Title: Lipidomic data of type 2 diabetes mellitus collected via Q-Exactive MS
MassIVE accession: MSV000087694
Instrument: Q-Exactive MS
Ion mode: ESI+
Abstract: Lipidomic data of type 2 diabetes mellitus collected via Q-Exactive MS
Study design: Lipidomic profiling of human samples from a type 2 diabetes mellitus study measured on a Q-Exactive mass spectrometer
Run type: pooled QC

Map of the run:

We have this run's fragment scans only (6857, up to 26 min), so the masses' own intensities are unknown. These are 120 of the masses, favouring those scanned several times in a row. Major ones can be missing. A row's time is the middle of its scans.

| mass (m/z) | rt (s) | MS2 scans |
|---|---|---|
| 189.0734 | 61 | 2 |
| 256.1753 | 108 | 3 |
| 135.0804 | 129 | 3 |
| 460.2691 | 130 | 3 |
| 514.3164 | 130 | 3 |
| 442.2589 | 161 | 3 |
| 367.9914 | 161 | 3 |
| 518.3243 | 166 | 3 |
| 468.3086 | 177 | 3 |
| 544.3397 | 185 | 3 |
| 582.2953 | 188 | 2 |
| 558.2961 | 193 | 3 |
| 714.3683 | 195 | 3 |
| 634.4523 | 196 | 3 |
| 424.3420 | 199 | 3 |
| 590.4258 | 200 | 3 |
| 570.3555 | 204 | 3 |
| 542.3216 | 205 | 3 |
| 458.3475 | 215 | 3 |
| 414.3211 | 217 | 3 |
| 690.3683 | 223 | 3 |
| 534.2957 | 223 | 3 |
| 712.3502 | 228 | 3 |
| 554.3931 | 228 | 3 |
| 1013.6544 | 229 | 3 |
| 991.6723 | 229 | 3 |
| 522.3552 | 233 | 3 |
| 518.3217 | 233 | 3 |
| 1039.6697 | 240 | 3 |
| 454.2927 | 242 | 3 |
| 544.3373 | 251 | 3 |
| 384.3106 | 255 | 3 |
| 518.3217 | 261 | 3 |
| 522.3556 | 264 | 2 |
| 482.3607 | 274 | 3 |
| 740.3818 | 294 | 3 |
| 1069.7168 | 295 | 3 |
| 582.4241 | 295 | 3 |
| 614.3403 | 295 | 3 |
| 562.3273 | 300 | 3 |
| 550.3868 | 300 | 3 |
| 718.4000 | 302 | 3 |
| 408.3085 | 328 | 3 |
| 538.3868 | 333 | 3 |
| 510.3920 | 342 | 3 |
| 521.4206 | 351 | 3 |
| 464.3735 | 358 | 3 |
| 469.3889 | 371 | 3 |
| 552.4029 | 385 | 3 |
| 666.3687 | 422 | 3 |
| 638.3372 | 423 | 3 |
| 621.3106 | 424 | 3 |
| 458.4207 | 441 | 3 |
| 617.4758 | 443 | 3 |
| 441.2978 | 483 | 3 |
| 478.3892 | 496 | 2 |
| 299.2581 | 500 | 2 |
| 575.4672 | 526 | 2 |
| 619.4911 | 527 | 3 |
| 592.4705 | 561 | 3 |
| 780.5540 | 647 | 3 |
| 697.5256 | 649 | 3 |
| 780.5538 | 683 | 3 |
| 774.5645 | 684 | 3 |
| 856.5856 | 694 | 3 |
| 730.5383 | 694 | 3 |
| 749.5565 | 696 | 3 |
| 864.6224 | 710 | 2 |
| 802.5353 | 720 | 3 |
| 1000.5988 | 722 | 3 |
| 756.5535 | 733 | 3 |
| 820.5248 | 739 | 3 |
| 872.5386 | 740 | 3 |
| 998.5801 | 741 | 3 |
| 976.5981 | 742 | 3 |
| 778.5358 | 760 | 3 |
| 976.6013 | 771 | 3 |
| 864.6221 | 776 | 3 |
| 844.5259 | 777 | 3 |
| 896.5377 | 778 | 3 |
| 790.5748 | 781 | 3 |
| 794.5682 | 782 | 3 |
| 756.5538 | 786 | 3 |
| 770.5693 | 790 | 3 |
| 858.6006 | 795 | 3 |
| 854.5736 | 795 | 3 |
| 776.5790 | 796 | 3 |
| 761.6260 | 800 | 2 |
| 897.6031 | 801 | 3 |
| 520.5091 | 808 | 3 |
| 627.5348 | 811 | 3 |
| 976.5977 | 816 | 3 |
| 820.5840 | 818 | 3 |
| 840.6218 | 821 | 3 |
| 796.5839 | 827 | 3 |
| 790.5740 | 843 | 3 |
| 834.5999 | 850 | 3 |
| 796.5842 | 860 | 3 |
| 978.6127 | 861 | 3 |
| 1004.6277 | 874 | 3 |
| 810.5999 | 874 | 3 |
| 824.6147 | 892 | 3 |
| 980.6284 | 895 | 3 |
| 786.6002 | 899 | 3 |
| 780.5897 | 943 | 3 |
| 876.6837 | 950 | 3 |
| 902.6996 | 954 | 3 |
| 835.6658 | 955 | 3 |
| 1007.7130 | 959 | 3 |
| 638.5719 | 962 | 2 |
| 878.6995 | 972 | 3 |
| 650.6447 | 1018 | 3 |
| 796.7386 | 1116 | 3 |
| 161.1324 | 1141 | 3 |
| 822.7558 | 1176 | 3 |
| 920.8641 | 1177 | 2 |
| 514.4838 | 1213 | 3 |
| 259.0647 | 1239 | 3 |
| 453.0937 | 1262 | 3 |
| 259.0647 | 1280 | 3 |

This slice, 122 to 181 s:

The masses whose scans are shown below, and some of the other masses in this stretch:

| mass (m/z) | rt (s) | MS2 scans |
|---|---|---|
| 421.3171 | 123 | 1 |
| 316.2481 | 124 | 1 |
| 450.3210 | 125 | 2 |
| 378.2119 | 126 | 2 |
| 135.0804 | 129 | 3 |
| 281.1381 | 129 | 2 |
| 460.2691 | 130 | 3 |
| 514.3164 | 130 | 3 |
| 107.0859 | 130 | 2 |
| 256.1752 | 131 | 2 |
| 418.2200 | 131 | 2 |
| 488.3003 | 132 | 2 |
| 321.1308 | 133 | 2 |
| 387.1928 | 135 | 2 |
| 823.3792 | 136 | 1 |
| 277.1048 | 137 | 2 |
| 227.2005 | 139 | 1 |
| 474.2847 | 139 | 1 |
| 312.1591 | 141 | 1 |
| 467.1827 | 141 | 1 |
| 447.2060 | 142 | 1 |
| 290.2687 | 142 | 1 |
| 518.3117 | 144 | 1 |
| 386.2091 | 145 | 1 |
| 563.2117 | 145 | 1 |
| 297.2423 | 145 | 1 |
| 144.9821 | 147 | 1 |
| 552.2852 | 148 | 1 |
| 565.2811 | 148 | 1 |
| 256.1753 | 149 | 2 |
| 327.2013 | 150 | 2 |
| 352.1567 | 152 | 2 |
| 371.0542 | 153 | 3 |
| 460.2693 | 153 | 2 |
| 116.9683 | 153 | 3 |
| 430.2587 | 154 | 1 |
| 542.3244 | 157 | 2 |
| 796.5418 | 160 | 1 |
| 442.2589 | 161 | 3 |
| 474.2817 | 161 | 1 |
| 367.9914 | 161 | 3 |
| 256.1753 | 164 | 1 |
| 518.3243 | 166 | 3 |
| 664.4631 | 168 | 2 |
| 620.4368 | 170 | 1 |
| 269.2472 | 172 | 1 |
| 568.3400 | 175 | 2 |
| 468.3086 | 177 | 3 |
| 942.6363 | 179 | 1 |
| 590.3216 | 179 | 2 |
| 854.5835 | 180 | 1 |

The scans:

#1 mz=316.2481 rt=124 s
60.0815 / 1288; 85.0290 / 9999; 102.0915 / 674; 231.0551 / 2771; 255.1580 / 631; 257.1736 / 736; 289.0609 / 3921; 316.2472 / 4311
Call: Composition C17H34NO4+; not identified further. Estimated probability 0.98. Class: Fatty Acyls. A better scan would help confirm this.
Peak formulas, by exact mass: 60.0815 C3H10N+; 85.0290 C4H5O2+; 102.0915 C5H12NO+; 316.2472 C17H34NO4+ precursor

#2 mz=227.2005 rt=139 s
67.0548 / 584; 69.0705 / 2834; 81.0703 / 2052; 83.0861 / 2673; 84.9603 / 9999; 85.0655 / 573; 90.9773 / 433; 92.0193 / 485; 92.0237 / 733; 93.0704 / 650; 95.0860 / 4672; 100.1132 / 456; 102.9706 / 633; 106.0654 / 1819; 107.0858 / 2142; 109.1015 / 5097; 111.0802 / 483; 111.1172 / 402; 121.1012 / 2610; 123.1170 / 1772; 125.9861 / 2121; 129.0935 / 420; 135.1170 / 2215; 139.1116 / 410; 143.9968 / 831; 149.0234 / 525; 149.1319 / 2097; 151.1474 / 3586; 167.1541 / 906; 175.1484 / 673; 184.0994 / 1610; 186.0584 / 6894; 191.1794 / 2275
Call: Composition C14H27O2+; not identified further.

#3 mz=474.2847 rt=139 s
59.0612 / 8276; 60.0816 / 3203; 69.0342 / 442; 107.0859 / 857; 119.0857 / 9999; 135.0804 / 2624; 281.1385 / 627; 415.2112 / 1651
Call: By mass alone: 135.0804 C9H11O+, 119.0857 C9H11+, 107.0859 C8H11+.

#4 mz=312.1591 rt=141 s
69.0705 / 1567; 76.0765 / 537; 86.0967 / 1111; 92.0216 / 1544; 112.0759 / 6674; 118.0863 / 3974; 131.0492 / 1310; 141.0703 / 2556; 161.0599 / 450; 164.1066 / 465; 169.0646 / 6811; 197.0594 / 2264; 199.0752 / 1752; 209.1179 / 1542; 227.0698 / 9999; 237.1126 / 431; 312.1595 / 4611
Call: Composition C19H22NO3+; not identified further. Estimated probability 1.00.
Peak formulas, by exact mass: 69.0705 C5H9+; 76.0765 C3H10NO+; 86.0967 C5H12N+; 112.0759 C6H10NO+; 118.0863 C5H12NO2+; 131.0492 C9H7O+; 141.0703 C11H9+; 161.0599 C10H9O2+; 164.1066 C10H14NO+; 169.0646 C12H9O+; 197.0594 C13H9O2+; 199.0752 C13H11O2+; 209.1179 C12H17O3+; 312.1595 C19H22NO3+ precursor

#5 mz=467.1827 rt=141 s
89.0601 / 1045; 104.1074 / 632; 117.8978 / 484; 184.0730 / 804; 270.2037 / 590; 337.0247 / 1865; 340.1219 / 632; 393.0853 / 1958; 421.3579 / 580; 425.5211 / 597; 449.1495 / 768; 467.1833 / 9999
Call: By mass alone: 104.1074 C5H14NO+, 89.0601 C4H9O2+.

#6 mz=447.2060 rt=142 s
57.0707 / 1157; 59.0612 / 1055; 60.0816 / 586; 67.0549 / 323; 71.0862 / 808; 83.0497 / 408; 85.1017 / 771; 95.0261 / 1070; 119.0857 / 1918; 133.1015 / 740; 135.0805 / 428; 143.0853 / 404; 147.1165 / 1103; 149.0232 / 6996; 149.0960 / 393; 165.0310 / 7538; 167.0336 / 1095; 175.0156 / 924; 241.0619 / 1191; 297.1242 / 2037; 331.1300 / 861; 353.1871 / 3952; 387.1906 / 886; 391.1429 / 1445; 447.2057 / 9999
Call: By mass alone: 135.0805 C9H11O+, 133.1015 C10H13+, 119.0857 C9H11+, 85.1017 C6H13+, 83.0497 C5H7O+, 71.0862 C5H11+.

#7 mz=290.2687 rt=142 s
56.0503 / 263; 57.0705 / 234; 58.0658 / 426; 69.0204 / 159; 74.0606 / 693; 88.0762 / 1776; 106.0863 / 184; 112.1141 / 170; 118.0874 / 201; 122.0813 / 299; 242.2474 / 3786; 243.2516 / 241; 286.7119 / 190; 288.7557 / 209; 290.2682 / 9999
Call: Tentative composition C16H36NO3+.

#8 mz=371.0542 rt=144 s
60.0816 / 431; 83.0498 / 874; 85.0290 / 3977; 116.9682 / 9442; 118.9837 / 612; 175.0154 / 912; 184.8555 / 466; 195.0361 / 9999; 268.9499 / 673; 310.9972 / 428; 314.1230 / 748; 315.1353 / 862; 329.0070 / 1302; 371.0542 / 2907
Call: Likely metal adduct ion. A better scan would help confirm this. Estimated probability 0.76.

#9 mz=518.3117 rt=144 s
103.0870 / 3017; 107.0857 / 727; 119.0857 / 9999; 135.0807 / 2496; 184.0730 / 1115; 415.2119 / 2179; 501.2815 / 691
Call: By mass alone: 135.0807 C9H11O+, 119.0857 C9H11+, 107.0857 C8H11+, 103.0870 C4H11N2O+.

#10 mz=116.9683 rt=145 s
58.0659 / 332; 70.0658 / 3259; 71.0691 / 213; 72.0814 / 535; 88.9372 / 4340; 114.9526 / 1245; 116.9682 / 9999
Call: Likely inorganic or metal-containing ion. A better scan would help confirm this. Estimated probability 0.78.

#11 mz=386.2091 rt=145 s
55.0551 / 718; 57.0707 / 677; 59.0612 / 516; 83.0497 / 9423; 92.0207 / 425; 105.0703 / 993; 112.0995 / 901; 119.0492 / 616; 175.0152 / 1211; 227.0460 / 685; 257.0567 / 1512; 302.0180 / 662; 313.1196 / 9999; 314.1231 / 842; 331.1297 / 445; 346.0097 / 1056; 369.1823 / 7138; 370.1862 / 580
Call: Tentative composition C19H33NO5P+.

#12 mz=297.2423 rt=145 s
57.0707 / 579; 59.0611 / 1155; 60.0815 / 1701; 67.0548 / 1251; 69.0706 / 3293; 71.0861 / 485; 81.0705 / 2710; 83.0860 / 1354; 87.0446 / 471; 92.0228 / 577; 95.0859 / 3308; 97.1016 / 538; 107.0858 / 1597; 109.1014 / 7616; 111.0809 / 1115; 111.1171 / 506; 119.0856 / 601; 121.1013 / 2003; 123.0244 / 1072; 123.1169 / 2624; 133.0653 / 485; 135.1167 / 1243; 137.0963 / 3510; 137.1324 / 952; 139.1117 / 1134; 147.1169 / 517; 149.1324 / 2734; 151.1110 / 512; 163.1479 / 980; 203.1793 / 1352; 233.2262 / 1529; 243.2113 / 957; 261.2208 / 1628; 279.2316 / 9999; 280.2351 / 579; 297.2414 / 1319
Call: Composition C18H33O3+; not identified further. May be an in-source fragment. Estimated probability 1.00.
Peak formulas, by exact mass: 57.0707 C4H9+; 67.0548 C5H7+; 69.0706 C5H9+; 71.0861 C5H11+; 81.0705 C6H9+; 83.0860 C6H11+; 87.0446 C4H7O2+; 95.0859 C7H11+; 97.1016 C7H13+; 107.0858 C8H11+; 109.1014 C8H13+; 111.0809 C7H11O+; 111.1171 C8H15+; 119.0856 C9H11+; 121.1013 C9H13+; 123.1169 C9H15+; 133.0653 C9H9O+; 135.1167 C10H15+; 137.0963 C9H13O+; 137.1324 C10H17+; 139.1117 C9H15O+; 147.1169 C11H15+; 149.1324 C11H17+; 163.1479 C12H19+; 203.1793 C15H23+; 233.2262 C17H29+; 243.2113 C18H27+; 297.2414 C18H33O3+ precursor

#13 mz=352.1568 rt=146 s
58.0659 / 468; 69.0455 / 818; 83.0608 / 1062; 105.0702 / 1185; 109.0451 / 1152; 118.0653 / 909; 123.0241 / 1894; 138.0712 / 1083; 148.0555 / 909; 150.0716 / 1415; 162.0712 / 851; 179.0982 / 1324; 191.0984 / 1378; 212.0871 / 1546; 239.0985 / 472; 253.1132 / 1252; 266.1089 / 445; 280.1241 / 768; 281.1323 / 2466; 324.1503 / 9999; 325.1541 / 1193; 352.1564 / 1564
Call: By mass alone: 118.0653 C8H8N+, 105.0702 C8H9+, 83.0608 C4H7N2+, 69.0455 C3H5N2+.

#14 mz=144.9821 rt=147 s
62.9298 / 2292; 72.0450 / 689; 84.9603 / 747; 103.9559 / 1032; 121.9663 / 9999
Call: Likely inorganic or metal-containing ion. Estimated probability 0.80.

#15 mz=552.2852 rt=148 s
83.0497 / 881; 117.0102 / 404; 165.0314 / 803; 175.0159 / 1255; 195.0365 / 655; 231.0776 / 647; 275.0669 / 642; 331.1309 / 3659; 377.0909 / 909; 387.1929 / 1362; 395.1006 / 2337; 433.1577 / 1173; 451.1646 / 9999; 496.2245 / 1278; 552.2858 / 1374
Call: Neutral losses: C4H8 to 496.2245. By mass alone: 83.0497 C5H7O+.

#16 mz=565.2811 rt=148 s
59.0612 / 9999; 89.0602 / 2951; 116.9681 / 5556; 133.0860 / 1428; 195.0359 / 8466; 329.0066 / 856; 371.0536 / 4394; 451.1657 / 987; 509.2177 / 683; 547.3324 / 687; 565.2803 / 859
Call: By mass alone: 133.0860 C6H13O3+, 89.0602 C4H9O2+.

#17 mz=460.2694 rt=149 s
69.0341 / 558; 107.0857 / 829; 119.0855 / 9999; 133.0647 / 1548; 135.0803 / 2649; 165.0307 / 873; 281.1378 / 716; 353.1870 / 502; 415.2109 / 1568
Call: Ion C26H38NO6+, likely [M+NH4]+ of C26H34O6; structure open. A better scan would help confirm this. Estimated probability 0.76.
Peak formulas, by exact mass: 69.0341 C4H5O+; 107.0857 C8H11+; 119.0855 C9H11+; 133.0647 C9H9O+; 135.0803 C9H11O+

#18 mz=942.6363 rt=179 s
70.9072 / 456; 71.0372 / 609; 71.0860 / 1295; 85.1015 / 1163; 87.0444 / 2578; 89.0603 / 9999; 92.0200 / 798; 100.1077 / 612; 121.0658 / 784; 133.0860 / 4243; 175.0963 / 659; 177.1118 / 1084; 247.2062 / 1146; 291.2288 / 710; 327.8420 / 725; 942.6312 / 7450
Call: By mass alone: 133.0860 C6H13O3+, 89.0603 C4H9O2+, 87.0444 C4H7O2+, 85.1015 C6H13+, 71.0860 C5H11+.

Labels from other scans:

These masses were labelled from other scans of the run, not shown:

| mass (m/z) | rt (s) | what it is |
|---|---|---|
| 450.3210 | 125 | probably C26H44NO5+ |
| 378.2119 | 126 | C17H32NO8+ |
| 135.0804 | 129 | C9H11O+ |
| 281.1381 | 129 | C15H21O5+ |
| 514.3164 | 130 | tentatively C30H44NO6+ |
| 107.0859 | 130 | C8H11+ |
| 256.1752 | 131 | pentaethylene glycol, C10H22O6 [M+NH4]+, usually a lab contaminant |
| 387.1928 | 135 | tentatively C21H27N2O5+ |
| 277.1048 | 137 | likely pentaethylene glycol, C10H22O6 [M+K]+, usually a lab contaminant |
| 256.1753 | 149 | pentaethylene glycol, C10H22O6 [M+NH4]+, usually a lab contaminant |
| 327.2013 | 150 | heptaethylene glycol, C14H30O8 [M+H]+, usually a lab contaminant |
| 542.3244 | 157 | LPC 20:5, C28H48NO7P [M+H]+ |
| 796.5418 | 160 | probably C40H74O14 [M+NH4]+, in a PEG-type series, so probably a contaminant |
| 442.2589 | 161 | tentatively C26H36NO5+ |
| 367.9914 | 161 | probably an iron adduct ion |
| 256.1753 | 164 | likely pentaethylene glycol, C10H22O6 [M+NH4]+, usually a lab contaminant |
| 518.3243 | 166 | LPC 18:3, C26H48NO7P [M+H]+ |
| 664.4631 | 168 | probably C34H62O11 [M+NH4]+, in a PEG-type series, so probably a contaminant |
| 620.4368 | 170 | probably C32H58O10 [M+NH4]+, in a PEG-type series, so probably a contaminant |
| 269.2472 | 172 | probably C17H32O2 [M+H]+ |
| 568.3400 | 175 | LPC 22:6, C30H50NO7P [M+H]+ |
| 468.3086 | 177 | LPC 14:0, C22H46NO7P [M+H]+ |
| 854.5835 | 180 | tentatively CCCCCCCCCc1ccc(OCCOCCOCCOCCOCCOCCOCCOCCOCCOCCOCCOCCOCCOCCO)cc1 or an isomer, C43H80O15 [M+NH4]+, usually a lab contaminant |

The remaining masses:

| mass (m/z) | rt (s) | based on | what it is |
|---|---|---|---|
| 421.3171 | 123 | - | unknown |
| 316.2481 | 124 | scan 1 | probably C17H34NO4+ |
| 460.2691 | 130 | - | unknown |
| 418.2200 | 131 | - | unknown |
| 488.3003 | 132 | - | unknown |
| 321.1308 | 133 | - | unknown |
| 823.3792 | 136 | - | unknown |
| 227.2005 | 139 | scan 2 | probably C14H27O2+ |
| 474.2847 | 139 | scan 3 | unknown |
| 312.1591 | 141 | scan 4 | C19H22NO3+ |
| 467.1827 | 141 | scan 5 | unknown |
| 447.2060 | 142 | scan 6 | unknown |
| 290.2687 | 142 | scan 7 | tentatively C16H36NO3+ |
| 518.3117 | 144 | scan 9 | unknown |
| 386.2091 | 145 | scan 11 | tentatively C19H33NO5P+ |
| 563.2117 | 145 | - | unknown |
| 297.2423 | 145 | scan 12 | C18H33O3+ |
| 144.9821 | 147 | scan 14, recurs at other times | probably an inorganic or metal-containing ion (perhaps background, or a peak's tail) |
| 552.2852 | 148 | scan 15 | unknown |
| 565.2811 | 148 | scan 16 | unknown |
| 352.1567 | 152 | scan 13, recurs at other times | unknown (perhaps background, or a peak's tail) |
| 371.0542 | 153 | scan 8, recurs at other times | probably a metal adduct ion (perhaps background, or a peak's tail) |
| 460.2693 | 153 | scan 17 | probably C26H34O6 [M+NH4]+ |
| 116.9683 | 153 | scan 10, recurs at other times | probably an inorganic or metal-containing ion (perhaps background, or a peak's tail) |
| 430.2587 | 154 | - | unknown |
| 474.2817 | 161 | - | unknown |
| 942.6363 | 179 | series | probably a PEG-type polymer or detergent, one of a series with steps of C2H4O |
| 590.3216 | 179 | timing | probably [M+Na]+ of the molecule that gives 568.3400 (LPC 22:6) |

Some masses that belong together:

- At 175 s, 2 masses probably come from one molecule, LPC 22:6 (C30H50NO7P): 568.3400 [M+H]+ and 590.3216 [M+Na]+.